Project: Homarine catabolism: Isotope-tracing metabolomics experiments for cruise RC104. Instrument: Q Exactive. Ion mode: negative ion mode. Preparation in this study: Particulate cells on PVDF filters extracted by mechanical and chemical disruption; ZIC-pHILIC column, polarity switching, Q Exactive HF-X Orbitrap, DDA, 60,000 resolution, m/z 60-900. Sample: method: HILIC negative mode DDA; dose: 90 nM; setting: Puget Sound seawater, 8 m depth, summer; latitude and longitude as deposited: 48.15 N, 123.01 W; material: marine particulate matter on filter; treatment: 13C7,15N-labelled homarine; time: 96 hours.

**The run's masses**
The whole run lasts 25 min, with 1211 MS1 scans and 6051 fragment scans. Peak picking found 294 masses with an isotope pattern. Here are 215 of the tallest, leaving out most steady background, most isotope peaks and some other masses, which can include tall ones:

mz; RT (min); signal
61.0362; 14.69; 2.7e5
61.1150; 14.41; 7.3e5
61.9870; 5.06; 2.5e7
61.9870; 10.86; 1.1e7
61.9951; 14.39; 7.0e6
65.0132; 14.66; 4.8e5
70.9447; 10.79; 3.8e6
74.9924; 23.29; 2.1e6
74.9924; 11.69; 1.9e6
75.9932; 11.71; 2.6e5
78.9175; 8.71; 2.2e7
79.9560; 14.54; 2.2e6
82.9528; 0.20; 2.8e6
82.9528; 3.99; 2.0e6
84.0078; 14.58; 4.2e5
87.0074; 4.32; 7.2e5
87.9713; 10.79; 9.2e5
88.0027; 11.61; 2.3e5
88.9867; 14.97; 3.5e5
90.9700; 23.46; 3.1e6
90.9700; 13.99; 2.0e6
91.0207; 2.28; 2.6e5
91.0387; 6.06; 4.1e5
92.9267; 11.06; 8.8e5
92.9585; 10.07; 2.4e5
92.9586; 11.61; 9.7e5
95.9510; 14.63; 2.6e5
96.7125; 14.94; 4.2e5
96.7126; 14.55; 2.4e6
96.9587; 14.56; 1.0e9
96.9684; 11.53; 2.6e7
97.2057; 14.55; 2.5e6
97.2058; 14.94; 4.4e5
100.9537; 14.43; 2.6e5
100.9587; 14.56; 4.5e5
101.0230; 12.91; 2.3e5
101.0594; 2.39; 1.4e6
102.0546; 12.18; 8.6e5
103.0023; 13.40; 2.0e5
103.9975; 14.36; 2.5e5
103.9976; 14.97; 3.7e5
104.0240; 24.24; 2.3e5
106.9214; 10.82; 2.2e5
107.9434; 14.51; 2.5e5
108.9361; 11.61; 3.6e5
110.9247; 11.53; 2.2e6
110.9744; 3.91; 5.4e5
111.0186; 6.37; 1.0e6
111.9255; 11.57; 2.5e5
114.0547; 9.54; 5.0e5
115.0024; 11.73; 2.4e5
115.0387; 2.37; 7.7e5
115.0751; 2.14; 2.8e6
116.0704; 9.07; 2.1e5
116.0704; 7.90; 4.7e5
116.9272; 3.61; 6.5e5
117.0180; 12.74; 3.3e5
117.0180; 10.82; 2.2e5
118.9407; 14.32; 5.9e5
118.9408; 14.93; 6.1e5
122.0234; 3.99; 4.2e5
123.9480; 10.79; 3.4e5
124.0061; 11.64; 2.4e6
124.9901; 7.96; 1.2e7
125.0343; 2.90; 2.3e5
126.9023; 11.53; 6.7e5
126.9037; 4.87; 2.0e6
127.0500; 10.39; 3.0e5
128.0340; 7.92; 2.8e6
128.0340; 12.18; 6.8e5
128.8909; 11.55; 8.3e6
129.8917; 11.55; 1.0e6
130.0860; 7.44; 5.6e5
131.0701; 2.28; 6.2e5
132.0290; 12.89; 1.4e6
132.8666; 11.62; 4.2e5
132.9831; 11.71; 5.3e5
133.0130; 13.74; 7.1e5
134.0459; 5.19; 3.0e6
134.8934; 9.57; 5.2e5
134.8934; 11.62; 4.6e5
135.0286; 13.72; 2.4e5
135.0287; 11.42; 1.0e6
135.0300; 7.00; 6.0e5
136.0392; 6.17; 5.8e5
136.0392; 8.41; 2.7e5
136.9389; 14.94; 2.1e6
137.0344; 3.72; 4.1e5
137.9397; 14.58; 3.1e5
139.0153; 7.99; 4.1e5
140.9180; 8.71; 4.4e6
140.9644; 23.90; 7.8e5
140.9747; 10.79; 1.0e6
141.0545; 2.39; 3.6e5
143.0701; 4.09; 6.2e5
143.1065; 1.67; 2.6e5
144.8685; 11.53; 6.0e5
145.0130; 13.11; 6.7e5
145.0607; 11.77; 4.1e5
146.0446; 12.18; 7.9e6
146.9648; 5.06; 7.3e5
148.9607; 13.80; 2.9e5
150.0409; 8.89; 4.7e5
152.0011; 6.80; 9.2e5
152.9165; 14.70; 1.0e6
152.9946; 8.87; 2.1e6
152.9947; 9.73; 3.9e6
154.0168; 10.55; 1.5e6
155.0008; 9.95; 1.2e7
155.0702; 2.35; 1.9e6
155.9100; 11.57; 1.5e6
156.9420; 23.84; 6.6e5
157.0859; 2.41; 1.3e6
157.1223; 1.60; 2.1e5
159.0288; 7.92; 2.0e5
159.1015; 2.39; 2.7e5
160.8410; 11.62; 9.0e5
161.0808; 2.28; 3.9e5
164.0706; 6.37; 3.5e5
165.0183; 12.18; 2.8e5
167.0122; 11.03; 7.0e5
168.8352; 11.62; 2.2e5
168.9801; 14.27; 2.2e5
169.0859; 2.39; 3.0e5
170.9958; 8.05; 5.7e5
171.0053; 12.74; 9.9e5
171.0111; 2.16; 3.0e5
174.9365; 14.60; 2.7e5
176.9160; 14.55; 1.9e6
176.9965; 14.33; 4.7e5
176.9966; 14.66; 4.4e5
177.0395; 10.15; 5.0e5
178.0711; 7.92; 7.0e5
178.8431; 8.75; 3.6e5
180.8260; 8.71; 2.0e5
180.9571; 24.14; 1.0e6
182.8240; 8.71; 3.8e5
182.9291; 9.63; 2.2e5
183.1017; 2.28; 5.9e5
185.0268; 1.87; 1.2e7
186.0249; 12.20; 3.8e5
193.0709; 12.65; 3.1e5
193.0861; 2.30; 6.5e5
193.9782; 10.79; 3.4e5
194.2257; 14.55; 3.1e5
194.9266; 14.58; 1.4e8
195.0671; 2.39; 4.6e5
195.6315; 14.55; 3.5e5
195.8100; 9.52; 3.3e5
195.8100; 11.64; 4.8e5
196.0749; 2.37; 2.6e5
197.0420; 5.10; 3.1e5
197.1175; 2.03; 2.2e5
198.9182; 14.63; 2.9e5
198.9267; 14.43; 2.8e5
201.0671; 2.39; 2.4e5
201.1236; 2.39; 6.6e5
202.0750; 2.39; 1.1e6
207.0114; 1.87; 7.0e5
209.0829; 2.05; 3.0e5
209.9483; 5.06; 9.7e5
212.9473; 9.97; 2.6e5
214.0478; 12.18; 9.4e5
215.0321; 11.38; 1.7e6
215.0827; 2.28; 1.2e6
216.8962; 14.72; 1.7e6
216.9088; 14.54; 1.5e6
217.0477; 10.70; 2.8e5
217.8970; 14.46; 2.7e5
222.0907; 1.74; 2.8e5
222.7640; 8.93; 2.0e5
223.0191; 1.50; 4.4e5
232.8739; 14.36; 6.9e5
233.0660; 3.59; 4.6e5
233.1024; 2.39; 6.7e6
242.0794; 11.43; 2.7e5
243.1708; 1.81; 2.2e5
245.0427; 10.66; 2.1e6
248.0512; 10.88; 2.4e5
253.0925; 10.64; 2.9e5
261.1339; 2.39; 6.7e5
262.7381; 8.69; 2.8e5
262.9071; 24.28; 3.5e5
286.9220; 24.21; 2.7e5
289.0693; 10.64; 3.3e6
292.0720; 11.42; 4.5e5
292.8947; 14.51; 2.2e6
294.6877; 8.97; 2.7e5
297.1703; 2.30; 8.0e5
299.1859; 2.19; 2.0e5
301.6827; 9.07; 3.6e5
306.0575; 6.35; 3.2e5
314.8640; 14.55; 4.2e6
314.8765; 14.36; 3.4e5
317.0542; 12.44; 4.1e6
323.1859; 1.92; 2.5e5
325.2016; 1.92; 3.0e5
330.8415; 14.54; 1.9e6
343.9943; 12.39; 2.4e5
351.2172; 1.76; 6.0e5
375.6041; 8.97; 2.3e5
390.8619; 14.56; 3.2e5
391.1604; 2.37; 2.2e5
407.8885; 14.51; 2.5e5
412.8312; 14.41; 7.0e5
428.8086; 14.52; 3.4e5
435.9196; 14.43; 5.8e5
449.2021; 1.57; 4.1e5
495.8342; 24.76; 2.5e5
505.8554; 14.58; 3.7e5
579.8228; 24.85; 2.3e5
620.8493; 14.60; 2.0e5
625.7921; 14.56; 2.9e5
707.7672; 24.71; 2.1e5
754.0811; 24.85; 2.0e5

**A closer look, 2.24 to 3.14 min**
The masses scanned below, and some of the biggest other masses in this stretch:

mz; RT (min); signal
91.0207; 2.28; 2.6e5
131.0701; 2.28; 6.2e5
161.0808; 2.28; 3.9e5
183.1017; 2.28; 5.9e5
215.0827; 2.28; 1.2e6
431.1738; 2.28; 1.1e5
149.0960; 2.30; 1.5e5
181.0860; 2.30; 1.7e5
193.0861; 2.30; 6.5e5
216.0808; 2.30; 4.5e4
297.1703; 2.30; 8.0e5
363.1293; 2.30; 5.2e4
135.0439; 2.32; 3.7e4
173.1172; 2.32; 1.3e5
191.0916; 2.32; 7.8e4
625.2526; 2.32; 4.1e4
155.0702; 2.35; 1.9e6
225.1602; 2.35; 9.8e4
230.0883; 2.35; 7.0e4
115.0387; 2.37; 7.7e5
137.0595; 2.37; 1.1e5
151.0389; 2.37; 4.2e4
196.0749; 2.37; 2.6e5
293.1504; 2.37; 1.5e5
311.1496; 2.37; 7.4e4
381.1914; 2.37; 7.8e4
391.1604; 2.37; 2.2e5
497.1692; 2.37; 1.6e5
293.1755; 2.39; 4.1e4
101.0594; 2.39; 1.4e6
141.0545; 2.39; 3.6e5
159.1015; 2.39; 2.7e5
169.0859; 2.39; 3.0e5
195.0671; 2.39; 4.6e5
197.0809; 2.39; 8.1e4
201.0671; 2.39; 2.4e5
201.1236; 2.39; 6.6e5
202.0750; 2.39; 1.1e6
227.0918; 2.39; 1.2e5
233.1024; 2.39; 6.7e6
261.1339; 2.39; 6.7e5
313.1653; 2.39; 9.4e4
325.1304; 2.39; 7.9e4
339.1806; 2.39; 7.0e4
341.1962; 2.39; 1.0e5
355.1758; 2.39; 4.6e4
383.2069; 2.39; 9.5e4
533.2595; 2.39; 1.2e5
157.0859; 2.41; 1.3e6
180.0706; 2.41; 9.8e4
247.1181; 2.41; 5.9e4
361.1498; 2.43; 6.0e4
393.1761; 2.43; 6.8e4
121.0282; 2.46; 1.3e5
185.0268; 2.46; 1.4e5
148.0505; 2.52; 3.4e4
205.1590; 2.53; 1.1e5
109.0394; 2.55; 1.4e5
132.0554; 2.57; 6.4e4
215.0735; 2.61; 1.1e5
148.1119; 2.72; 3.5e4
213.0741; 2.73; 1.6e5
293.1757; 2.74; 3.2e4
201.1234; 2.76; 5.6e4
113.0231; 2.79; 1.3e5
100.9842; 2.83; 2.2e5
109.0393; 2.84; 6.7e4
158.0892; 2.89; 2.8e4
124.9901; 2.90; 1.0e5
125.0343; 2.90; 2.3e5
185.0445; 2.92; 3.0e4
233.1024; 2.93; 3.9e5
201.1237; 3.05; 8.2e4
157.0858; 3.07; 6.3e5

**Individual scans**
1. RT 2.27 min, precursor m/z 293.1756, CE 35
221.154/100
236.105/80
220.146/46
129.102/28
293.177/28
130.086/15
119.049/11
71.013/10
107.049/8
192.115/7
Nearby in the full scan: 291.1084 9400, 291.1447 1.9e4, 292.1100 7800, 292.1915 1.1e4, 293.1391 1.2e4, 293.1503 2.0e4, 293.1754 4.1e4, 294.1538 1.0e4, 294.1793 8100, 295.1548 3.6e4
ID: The ion is C17H25O4-. This scan alone may not settle the call.

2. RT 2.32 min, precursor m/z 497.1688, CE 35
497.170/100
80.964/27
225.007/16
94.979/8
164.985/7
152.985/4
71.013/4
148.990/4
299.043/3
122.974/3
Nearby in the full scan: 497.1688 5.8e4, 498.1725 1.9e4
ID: By mass alone: 71.013 C3H3O2-.

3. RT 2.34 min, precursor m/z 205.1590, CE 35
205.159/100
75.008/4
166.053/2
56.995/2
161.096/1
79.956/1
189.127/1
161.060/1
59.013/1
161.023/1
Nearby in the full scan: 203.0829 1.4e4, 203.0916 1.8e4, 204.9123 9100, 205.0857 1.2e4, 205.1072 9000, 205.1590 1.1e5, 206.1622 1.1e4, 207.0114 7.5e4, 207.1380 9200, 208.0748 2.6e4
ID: Not annotated.

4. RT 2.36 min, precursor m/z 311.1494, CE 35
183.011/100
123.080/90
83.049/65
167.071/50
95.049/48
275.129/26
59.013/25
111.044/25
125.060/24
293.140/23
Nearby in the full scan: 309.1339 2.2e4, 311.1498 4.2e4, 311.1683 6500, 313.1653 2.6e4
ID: C16H23O6-; most likely C16H24O6 as [M-H]-. No structure assigned.
Assigned peaks: 59.013: C2H3O2- | 83.049: C5H7O- | 95.049: C6H7O- | 111.044: C6H7O2- | 123.080: C8H11O- | 125.060: C7H9O2-

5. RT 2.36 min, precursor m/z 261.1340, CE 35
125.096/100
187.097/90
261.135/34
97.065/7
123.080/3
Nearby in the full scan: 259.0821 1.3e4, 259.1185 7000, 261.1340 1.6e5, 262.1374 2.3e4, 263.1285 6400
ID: The ion is C12H21O6-. Likely class: Hydroxy acids and derivatives.
Assigned peaks: 97.065: C6H9O- | 125.096: C8H13O-

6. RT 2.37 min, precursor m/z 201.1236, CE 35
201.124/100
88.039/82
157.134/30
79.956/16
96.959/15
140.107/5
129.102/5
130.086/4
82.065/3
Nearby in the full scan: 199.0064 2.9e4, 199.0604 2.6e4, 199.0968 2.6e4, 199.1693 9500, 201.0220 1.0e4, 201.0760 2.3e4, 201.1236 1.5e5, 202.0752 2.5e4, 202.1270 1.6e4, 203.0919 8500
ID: [M-H]- of C9H18N2O3; probably Ala-Leu, CC(C)CC(NC(=O)C(C)N)C(=O)O or a near isomer.
Assigned peaks: 88.039: C3H6NO2- | 129.102: C6H13N2O- (C3H4O2 lost) | 130.086: C6H12NO2- (C3H5NO lost) | 140.107: C8H14NO- (CH3NO2 lost) | 157.134: C8H17N2O- (CO2 lost) | 201.124: C9H17N2O3- (precursor)

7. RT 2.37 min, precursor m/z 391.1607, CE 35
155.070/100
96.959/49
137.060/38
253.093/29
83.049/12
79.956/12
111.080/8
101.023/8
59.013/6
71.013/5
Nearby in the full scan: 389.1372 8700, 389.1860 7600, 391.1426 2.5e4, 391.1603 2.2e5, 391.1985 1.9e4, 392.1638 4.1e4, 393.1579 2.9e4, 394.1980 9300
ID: Ion formula probably C17H27O10-.
Assigned peaks: 59.013: C2H3O2- | 71.013: C3H3O2- | 83.049: C5H7O- | 101.023: C4H5O3- | 111.080: C7H11O- | 137.060: C8H9O2- | 155.070: C8H11O3-

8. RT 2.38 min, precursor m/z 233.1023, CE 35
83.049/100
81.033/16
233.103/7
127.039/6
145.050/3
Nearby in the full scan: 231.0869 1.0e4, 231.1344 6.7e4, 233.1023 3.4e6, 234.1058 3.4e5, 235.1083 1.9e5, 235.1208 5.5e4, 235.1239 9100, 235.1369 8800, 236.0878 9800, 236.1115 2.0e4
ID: Ion formula probably C10H17O6-. Likely class: Hydroxy acids and derivatives.
Possible structures for C10H18O6 [M-H]- (probability): 0.16 6-[2-(2-hydroxyethoxy)ethoxy]-6-oxohexanoic acid, O=C(O)CCCCC(=O)OCCOCCO | 0.03 6-(2,4-dihydroxybutoxy)-6-oxohexanoic acid, O=C(O)CCCCC(=O)OCC(O)CCO | 0.81 none of these
Assigned peaks: 81.033: C5H5O- | 83.049: C5H7O- | 127.039: C6H7O3- | 233.103: C10H17O6- (precursor)

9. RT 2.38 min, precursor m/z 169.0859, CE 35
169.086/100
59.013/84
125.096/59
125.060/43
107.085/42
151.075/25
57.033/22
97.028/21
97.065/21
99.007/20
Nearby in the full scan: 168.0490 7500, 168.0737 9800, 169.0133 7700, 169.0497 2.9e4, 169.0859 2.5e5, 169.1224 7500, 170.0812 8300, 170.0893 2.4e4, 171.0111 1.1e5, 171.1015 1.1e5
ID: The ion is C9H13O3-. Possibly formed in the source.
Assigned peaks: 57.033: C3H5O- | 59.013: C2H3O2- | 97.028: C5H5O2- (C4H8O lost) | 97.065: C6H9O- (C3H4O2 lost) | 99.007: C4H3O3- (C5H10 lost) | 107.085: C8H11- (CH2O3 lost) | 125.060: C7H9O2- (C2H4O lost) | 125.096: C8H13O- (CO2 lost) | 151.075: C9H11O2- (H2O lost) | 169.086: C9H13O3- (precursor)

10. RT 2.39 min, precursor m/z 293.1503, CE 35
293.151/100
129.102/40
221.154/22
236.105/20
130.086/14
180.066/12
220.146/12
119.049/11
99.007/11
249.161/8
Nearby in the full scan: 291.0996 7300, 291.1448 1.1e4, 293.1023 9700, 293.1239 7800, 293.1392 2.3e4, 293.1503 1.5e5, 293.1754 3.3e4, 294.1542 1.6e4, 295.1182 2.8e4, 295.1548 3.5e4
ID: By mass alone: 130.086 C6H12NO2-, 129.102 C6H13N2O-, 99.007 C4H3O3-.

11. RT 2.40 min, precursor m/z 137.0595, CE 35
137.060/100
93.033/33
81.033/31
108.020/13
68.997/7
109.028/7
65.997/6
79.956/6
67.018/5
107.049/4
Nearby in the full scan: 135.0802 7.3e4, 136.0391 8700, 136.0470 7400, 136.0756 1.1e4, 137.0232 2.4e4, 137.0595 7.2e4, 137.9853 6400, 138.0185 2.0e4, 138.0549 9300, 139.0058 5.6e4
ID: Elutes with scan 7, whose fragments include this mass, so it may be a piece formed before the scan. From this scan alone: C8H9O2-; most likely C8H10O2 as [M-H]-. No structure assigned.
Possible structures for C8H10O2 [M-H]- (probability): 0.14 4-Hydroxyphenylethanol, OCCc1ccc(O)cc1 | 0.86 none of these
Assigned peaks: 67.018: C4H3O- (C4H6O lost) | 68.997: C3HO2- (C5H8 lost) | 81.033: C5H5O- (C3H4O lost) | 93.033: C6H5O- (C2H4O lost) | 107.049: C7H7O- (CH2O lost) | 108.020: C6H4O2-• | 109.028: C6H5O2- (C2H4 lost) | 137.060: C8H9O2- (precursor)

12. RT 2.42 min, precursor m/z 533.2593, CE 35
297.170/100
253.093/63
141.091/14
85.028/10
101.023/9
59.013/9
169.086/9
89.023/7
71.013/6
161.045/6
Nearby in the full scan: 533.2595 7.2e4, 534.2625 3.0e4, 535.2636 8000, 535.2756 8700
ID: By mass alone: 169.086 C9H13O3-, 141.091 C8H13O2-, 101.023 C4H5O3-, 89.023 C3H5O3-, 85.028 C4H5O2-, 71.013 C3H3O2-, 59.013 C2H3O2-.

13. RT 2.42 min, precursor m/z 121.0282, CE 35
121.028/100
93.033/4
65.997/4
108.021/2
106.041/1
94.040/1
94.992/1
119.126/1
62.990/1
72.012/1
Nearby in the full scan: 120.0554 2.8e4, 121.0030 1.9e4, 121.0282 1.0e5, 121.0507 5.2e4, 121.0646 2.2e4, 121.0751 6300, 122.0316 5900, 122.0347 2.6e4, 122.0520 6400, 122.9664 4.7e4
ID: Losses from the precursor: CO to 93.033. The spectrum may be mixed.

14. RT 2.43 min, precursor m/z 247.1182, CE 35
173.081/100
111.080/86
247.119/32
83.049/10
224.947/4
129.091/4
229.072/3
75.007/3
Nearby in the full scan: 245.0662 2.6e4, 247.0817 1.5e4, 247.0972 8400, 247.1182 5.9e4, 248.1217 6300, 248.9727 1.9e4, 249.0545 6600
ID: The ion is C11H19O6-.

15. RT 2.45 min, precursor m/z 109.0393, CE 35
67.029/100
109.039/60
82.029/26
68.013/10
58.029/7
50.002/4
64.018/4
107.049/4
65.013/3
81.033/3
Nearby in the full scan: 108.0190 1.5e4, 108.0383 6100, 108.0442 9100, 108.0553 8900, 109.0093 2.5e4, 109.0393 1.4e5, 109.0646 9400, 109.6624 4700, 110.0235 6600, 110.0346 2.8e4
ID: Losses from the precursor: HCN to 82.029, C2H2O to 67.029. By mass alone: 82.029 C4H4NO-, 68.013 C3H2NO-, 67.029 C3H3N2-.

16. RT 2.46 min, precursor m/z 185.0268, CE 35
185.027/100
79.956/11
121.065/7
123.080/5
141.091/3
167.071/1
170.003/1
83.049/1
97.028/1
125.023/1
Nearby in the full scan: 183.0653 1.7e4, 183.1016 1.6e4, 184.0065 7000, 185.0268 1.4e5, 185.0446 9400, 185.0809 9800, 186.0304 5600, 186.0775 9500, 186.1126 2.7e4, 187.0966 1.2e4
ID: C8H9O3S-; most likely C8H10O3S as [M-H]-. No structure assigned.
Possible structures for C8H10O3S [M-H]- (probability): 0.38 2-ethylbenzenesulfonic acid, CCc1ccccc1S(=O)(=O)O | 0.13 4-ethylphenylsulfonic acid, CCc1ccc(S(=O)(=O)O)cc1 | 0.49 none of these
Assigned peaks: 83.049: C5H7O- | 97.028: C5H5O2- (C3H4OS lost) | 121.065: C8H9O- (O2S lost) | 125.023: C6H5O3- (C2H4S lost) | 185.027: C8H9O3S- (precursor)

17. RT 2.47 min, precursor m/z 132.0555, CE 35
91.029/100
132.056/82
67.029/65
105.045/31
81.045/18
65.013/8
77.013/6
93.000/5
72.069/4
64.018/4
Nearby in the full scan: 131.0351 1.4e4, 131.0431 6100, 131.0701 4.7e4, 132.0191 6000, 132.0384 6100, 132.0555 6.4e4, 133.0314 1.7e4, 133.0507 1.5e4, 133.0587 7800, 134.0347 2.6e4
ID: Losses from the precursor: HCN to 105.045. By mass alone: 105.045 C6H5N2-, 91.029 C5H3N2-.

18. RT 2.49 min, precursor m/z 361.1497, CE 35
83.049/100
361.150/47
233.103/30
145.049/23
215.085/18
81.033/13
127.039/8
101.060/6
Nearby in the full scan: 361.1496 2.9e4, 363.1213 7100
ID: Tentatively O=C(O)CCCCC(=O)OCCOCCOC(=O)CCCCC(=O)O or a related isomer (C16H26O9, [M-H]-).
Possible structures for C16H26O9 [M-H]- (probability): 0.39 O=C(O)CCCCC(=O)OCCOCCOC(=O)CCCCC(=O)O | 0.61 none of these
Assigned peaks: 81.033: C5H5O- | 83.049: C5H7O- | 101.060: C5H9O2- | 127.039: C6H7O3- | 145.049: C6H9O4- | 361.150: C16H25O9- (precursor)

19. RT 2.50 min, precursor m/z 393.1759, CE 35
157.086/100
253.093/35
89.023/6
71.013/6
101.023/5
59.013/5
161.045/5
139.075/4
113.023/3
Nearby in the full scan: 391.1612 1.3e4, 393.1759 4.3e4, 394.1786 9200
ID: Ranked ion formulas (unconfirmed): C18H25N4O6-, score 0.08. By mass alone: 157.086 C8H13O3-, 101.023 C4H5O3-, 89.023 C3H5O3-, 71.013 C3H3O2-, 59.013 C2H3O2-.

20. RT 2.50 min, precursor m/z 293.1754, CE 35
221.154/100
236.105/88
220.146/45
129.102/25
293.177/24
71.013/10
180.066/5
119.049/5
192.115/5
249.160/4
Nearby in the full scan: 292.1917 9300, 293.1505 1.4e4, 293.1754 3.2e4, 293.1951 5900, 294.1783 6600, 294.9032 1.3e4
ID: The ion is C17H25O4-. This scan alone may not settle the call.

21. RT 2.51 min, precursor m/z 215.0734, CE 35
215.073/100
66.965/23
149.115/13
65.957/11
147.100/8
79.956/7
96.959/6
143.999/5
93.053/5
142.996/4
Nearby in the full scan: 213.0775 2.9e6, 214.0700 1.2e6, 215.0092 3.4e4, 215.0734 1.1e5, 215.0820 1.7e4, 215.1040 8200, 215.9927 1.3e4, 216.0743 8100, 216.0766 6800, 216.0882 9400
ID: Not annotated.

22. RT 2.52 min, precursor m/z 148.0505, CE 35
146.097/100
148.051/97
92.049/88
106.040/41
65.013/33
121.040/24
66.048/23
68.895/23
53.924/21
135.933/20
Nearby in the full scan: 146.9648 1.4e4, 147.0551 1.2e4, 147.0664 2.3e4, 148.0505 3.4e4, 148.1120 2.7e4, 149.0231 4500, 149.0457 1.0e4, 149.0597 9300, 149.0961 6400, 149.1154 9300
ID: Losses from the precursor: C2H2O to 106.040. By mass alone: 92.049 C6H6N-.

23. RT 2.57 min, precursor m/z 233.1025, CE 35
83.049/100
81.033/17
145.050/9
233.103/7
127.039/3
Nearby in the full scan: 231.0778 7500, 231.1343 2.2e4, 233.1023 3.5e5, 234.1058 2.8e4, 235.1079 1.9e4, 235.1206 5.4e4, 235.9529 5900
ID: Ion formula probably C10H17O6-.
Possible structures for C10H18O6 [M-H]- (probability): 0.16 6-[2-(2-hydroxyethoxy)ethoxy]-6-oxohexanoic acid, O=C(O)CCCCC(=O)OCCOCCO | 0.03 6-(2,4-dihydroxybutoxy)-6-oxohexanoic acid, O=C(O)CCCCC(=O)OCC(O)CCO | 0.81 none of these
Assigned peaks: 81.033: C5H5O- | 83.049: C5H7O- | 145.050: C6H9O4- (C4H8O2 lost) | 233.103: C10H17O6- (precursor)

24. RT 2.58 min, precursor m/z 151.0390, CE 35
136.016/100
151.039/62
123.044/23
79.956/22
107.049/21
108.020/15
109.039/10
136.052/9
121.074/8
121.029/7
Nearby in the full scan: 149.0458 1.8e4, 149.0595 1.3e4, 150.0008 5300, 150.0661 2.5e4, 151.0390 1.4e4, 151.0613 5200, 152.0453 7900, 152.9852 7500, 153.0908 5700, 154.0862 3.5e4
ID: Losses from the precursor: CO to 123.044, CO2 to 107.049. By mass alone: 123.044 C7H7O2-, 109.039 C5H5N2O-, 107.049 C7H7O-.

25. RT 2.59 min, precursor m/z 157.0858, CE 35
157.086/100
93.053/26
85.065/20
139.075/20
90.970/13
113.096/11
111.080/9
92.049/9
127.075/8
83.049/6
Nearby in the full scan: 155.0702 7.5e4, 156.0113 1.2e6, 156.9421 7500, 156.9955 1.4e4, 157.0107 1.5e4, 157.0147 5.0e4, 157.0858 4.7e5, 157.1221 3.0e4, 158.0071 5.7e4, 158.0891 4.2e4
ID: The ion is C8H13O3-.
Assigned peaks: 83.049: C5H7O- (C3H6O2 lost) | 85.065: C5H9O- (C3H4O2 lost) | 111.080: C7H11O- (CH2O2 lost) | 113.096: C7H13O- (CO2 lost) | 127.075: C7H11O2- (CH2O lost) | 139.075: C8H11O2- (H2O lost) | 157.086: C8H13O3- (precursor)

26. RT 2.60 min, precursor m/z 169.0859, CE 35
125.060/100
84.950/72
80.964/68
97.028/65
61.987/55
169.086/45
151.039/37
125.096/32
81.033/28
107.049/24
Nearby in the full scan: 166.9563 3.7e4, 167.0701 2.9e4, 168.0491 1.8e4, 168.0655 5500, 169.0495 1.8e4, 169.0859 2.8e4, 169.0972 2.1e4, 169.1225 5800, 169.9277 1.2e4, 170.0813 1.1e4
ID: Ion formula probably C9H13O3-. The spectrum may be mixed.
Assigned peaks: 81.033: C5H5O- (C4H8O2 lost) | 97.028: C5H5O2- (C4H8O lost) | 107.049: C7H7O- (C2H6O2 lost) | 125.060: C7H9O2- (C2H4O lost) | 125.096: C8H13O- (CO2 lost) | 169.086: C9H13O3- (precursor)

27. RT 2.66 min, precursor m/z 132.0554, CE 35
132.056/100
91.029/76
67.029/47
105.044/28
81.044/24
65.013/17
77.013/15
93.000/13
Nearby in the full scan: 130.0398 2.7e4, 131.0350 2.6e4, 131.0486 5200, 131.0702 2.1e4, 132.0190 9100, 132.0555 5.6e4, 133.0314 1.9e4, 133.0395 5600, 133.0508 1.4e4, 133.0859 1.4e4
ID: Losses from the precursor: HCN to 105.044. By mass alone: 105.044 C6H5N2-, 91.029 C5H3N2-.

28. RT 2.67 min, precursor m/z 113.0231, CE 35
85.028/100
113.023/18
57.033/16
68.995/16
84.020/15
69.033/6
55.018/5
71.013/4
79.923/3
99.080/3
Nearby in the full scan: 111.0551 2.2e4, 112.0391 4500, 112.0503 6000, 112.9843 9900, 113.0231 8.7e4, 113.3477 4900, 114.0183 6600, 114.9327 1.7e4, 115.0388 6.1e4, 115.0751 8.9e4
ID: C5H5O3-; most likely C5H6O3 as [M-H]-. No structure assigned.
Possible structures for C5H6O3 [M-H]- (probability): 0.33 CC1=C(O)C(=O)CO1 | 0.06 2-methyloxolane-3,4-dione, CC1OCC(=O)C1=O | 0.04 3-hydroxy-2H-pyran-5-one, O=C1C=C(O)COC1 | 0.57 none of these
Assigned peaks: 55.018: C3H3O- (C2H2O2 lost) | 57.033: C3H5O- (C2O2 lost) | 69.033: C4H5O- (CO2 lost) | 71.013: C3H3O2- (C2H2O lost) | 85.028: C4H5O2- (CO lost) | 113.023: C5H5O3- (precursor)

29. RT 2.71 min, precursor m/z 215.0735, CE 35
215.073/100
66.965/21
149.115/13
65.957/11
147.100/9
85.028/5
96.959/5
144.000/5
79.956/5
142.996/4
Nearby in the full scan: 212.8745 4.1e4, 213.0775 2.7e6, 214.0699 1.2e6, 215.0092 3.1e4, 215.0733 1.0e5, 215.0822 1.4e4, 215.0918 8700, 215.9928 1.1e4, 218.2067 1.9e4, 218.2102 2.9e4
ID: By mass alone: 85.028 C4H5O2-.

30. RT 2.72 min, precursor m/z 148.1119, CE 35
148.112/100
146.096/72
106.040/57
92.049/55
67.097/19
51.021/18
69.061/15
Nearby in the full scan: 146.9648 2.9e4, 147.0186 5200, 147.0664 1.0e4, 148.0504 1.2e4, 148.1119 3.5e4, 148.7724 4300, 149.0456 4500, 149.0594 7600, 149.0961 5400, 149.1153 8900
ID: Losses from the precursor: C4H8 to 92.049. By mass alone: 146.096 C10H12N-, 92.049 C6H6N-.

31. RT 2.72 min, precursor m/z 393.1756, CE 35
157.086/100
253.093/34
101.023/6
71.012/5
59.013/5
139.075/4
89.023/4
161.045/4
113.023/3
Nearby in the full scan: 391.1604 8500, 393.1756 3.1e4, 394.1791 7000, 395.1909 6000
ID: By mass alone: 157.086 C8H13O3-, 101.023 C4H5O3-, 71.012 C3H3O2-.

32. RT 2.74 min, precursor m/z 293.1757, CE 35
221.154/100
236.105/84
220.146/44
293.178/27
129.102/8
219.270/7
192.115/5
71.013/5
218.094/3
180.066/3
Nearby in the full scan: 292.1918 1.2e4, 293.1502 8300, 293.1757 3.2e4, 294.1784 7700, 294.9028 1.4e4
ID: The ion is C17H25O4-. This scan alone may not settle the call.

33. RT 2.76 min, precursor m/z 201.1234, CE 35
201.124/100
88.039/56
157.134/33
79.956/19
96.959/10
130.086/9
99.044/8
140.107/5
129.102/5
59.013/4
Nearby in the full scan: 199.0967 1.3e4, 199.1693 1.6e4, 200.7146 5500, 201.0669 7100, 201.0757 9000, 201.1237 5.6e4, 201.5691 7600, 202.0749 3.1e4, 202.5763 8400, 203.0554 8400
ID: By mass alone: 157.134 C8H17N2O-, 140.107 C8H14NO-, 130.086 C6H12NO2-, 129.102 C6H13N2O-, 88.039 C3H6NO2-, 59.013 C2H3O2-.

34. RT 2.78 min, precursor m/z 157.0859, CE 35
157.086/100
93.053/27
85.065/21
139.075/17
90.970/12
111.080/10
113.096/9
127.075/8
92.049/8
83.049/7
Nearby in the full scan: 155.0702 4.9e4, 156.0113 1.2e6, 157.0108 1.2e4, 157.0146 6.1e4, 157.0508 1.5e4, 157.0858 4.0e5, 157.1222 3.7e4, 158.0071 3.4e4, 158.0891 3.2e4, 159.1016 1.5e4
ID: The ion is C8H13O3-.
Assigned peaks: 83.049: C5H7O- (C3H6O2 lost) | 85.065: C5H9O- (C3H4O2 lost) | 111.080: C7H11O- (CH2O2 lost) | 113.096: C7H13O- (CO2 lost) | 127.075: C7H11O2- (CH2O lost) | 139.075: C8H11O2- (H2O lost) | 157.086: C8H13O3- (precursor)

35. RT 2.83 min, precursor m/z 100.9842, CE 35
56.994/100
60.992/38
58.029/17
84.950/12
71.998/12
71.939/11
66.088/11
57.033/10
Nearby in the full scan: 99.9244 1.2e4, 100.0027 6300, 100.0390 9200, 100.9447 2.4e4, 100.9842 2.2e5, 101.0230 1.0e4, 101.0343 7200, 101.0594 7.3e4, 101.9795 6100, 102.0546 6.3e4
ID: Losses from the precursor: CO2 to 56.994.

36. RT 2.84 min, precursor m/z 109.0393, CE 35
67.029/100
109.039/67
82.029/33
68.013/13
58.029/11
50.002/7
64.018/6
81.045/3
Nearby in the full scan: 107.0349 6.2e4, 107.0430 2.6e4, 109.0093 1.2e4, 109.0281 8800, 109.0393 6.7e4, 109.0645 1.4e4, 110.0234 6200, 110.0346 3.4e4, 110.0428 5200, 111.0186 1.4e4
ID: Losses from the precursor: HCN to 82.029, C2H2O to 67.029. By mass alone: 82.029 C4H4NO-, 68.013 C3H2NO-, 67.029 C3H3N2-, 64.018 C4H2N-.

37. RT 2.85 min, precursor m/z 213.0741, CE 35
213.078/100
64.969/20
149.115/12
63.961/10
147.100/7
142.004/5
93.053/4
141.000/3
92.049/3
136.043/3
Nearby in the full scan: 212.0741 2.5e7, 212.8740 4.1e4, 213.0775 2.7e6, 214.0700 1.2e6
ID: By mass alone: 92.049 C6H6N-. The spectrum may be mixed.

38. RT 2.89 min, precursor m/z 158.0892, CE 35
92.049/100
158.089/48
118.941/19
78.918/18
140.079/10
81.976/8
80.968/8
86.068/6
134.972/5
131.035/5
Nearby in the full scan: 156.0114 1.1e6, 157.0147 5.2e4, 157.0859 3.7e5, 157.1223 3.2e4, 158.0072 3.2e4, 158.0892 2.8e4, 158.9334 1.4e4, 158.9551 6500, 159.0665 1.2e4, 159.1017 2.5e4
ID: Ion formula probably C8H13O3-. The selected precursor is its M+1 isotope peak. The spectrum may be mixed.

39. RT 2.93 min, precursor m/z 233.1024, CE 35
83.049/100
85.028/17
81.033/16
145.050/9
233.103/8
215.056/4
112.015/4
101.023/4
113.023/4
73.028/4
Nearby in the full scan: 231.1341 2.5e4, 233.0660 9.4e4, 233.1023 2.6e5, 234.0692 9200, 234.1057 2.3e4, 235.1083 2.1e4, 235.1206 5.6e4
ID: Ion formula probably C10H17O6-.
Possible structures for C10H18O6 [M-H]- (probability): 0.16 6-[2-(2-hydroxyethoxy)ethoxy]-6-oxohexanoic acid, O=C(O)CCCCC(=O)OCCOCCO | 0.03 6-(2,4-dihydroxybutoxy)-6-oxohexanoic acid, O=C(O)CCCCC(=O)OCC(O)CCO | 0.81 none of these
Assigned peaks: 81.033: C5H5O- | 83.049: C5H7O- | 85.028: C4H5O2- | 145.050: C6H9O4- (C4H8O2 lost) | 233.103: C10H17O6- (precursor)

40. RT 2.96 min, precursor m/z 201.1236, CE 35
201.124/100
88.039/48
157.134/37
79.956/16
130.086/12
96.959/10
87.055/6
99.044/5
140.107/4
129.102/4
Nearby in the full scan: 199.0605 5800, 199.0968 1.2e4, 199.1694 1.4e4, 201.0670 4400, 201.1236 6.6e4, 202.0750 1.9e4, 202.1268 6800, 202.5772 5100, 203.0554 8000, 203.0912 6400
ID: C9H17N2O3-; most likely C9H18N2O3 as [M-H]-. No structure assigned.
Possible structures for C9H18N2O3 [M-H]- (probability): 0.07 Leu-ala, CC(C)CC(N)C(=O)NC(C)C(=O)O | 0.03 H-ile-ala-oh, CCC(C)C(N)C(=O)NC(C)C(=O)O | 0.90 none of these
Assigned peaks: 87.055: C3H7N2O- | 88.039: C3H6NO2- | 99.044: C5H7O2- | 129.102: C6H13N2O- (C3H4O2 lost) | 130.086: C6H12NO2- (C3H5NO lost) | 140.107: C8H14NO- (CH3NO2 lost) | 157.134: C8H17N2O- (CO2 lost) | 201.124: C9H17N2O3- (precursor)

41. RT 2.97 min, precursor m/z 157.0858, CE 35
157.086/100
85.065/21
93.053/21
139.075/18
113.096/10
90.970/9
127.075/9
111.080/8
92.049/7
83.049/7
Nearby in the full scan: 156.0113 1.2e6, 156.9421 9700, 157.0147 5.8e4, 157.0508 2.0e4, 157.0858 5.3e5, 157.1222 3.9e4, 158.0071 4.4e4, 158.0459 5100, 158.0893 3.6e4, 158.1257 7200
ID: The ion is C8H13O3-.
Assigned peaks: 83.049: C5H7O- (C3H6O2 lost) | 85.065: C5H9O- (C3H4O2 lost) | 111.080: C7H11O- (CH2O2 lost) | 113.096: C7H13O- (CO2 lost) | 127.075: C7H11O2- (CH2O lost) | 139.075: C8H11O2- (H2O lost) | 157.086: C8H13O3- (precursor)

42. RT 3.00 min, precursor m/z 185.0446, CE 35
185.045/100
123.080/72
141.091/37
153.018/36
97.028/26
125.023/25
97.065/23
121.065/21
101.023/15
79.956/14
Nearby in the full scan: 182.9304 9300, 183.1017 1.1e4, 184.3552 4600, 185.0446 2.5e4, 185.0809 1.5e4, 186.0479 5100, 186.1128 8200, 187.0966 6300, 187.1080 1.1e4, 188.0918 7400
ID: Losses from the precursor: C2H4O2 to 125.023. By mass alone: 125.023 C6H5O3-, 101.023 C4H5O3-.

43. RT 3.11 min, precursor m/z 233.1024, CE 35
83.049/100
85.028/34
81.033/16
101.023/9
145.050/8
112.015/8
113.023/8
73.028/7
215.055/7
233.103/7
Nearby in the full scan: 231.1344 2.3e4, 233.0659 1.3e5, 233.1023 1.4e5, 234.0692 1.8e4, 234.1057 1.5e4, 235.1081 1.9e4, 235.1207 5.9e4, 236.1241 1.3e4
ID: Ion formula probably C10H17O6-. Likely class: Hydroxy acids and derivatives.
Possible structures for C10H18O6 [M-H]- (probability): 0.16 6-[2-(2-hydroxyethoxy)ethoxy]-6-oxohexanoic acid, O=C(O)CCCCC(=O)OCCOCCO | 0.03 6-(2,4-dihydroxybutoxy)-6-oxohexanoic acid, O=C(O)CCCCC(=O)OCC(O)CCO | 0.81 none of these
Assigned peaks: 73.028: C3H5O2- | 81.033: C5H5O- | 83.049: C5H7O- | 85.028: C4H5O2- | 101.023: C4H5O3- | 113.023: C5H5O3- | 145.050: C6H9O4- (C4H8O2 lost) | 233.103: C10H17O6- (precursor)

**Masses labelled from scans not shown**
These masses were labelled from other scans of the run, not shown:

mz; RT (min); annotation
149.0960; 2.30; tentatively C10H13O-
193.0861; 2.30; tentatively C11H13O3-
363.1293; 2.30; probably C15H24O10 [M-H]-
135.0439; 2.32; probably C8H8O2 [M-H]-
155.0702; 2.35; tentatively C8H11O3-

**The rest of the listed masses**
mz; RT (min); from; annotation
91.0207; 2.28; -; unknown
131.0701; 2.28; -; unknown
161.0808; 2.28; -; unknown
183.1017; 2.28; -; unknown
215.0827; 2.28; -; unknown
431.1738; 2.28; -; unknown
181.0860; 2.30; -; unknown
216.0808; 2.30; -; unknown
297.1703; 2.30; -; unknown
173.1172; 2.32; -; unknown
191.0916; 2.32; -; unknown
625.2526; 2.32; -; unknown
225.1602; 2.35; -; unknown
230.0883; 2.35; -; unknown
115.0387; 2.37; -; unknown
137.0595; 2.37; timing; probably an in-source fragment of the molecule that gives 391.1604 (tentatively C17H27O10-)
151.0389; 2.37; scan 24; unknown
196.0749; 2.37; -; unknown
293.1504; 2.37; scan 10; unknown
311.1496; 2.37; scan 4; probably C16H24O6 [M-H]-
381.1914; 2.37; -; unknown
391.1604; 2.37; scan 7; tentatively C17H27O10-
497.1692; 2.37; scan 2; unknown
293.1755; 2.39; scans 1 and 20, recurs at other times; probably C17H25O4- (perhaps background, or a peak's tail)
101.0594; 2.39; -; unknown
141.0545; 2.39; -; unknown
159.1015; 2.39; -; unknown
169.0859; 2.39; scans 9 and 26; probably C9H13O3-
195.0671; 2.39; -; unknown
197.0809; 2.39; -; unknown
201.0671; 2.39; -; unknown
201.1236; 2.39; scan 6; likely Ala-Leu or an isomer, C9H18N2O3 [M-H]-
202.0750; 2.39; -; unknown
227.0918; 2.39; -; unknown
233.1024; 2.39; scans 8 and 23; tentatively C10H17O6-
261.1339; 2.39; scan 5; C12H21O6-
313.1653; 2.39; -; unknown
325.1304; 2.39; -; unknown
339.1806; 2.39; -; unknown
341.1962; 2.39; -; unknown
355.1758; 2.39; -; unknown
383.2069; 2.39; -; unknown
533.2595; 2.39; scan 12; unknown
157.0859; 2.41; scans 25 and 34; C8H13O3-
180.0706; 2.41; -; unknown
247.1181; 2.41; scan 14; probably C11H19O6-
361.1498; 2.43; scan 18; tentatively O=C(O)CCCCC(=O)OCCOCCOC(=O)CCCCC(=O)O or an isomer, C16H26O9 [M-H]-, usually a lab contaminant
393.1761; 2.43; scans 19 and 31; unknown
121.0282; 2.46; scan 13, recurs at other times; unknown (perhaps background, or a peak's tail)
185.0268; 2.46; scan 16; probably C8H10O3S [M-H]-
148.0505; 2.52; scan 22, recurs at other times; unknown (perhaps background, or a peak's tail)
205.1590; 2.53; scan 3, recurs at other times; unknown (perhaps background, or a peak's tail)
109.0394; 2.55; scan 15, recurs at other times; unknown (perhaps background, or a peak's tail)
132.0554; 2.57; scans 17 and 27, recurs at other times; unknown (perhaps background, or a peak's tail)
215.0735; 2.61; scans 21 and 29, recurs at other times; unknown (perhaps background, or a peak's tail)
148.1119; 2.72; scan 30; unknown
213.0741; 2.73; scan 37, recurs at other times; unknown (perhaps background, or a peak's tail)
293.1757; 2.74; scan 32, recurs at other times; probably C17H25O4- (perhaps background, or a peak's tail)
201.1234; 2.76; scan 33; unknown
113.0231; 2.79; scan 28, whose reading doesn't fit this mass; unknown
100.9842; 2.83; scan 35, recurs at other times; unknown (perhaps background, or a peak's tail)
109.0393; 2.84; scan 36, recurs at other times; unknown (perhaps background, or a peak's tail)
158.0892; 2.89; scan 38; perhaps an isotope peak of C8H13O3-
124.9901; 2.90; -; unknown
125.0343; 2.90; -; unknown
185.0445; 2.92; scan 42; unknown
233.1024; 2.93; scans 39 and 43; tentatively C10H17O6-
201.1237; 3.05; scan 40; probably C9H18N2O3 [M-H]-
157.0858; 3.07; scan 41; C8H13O3-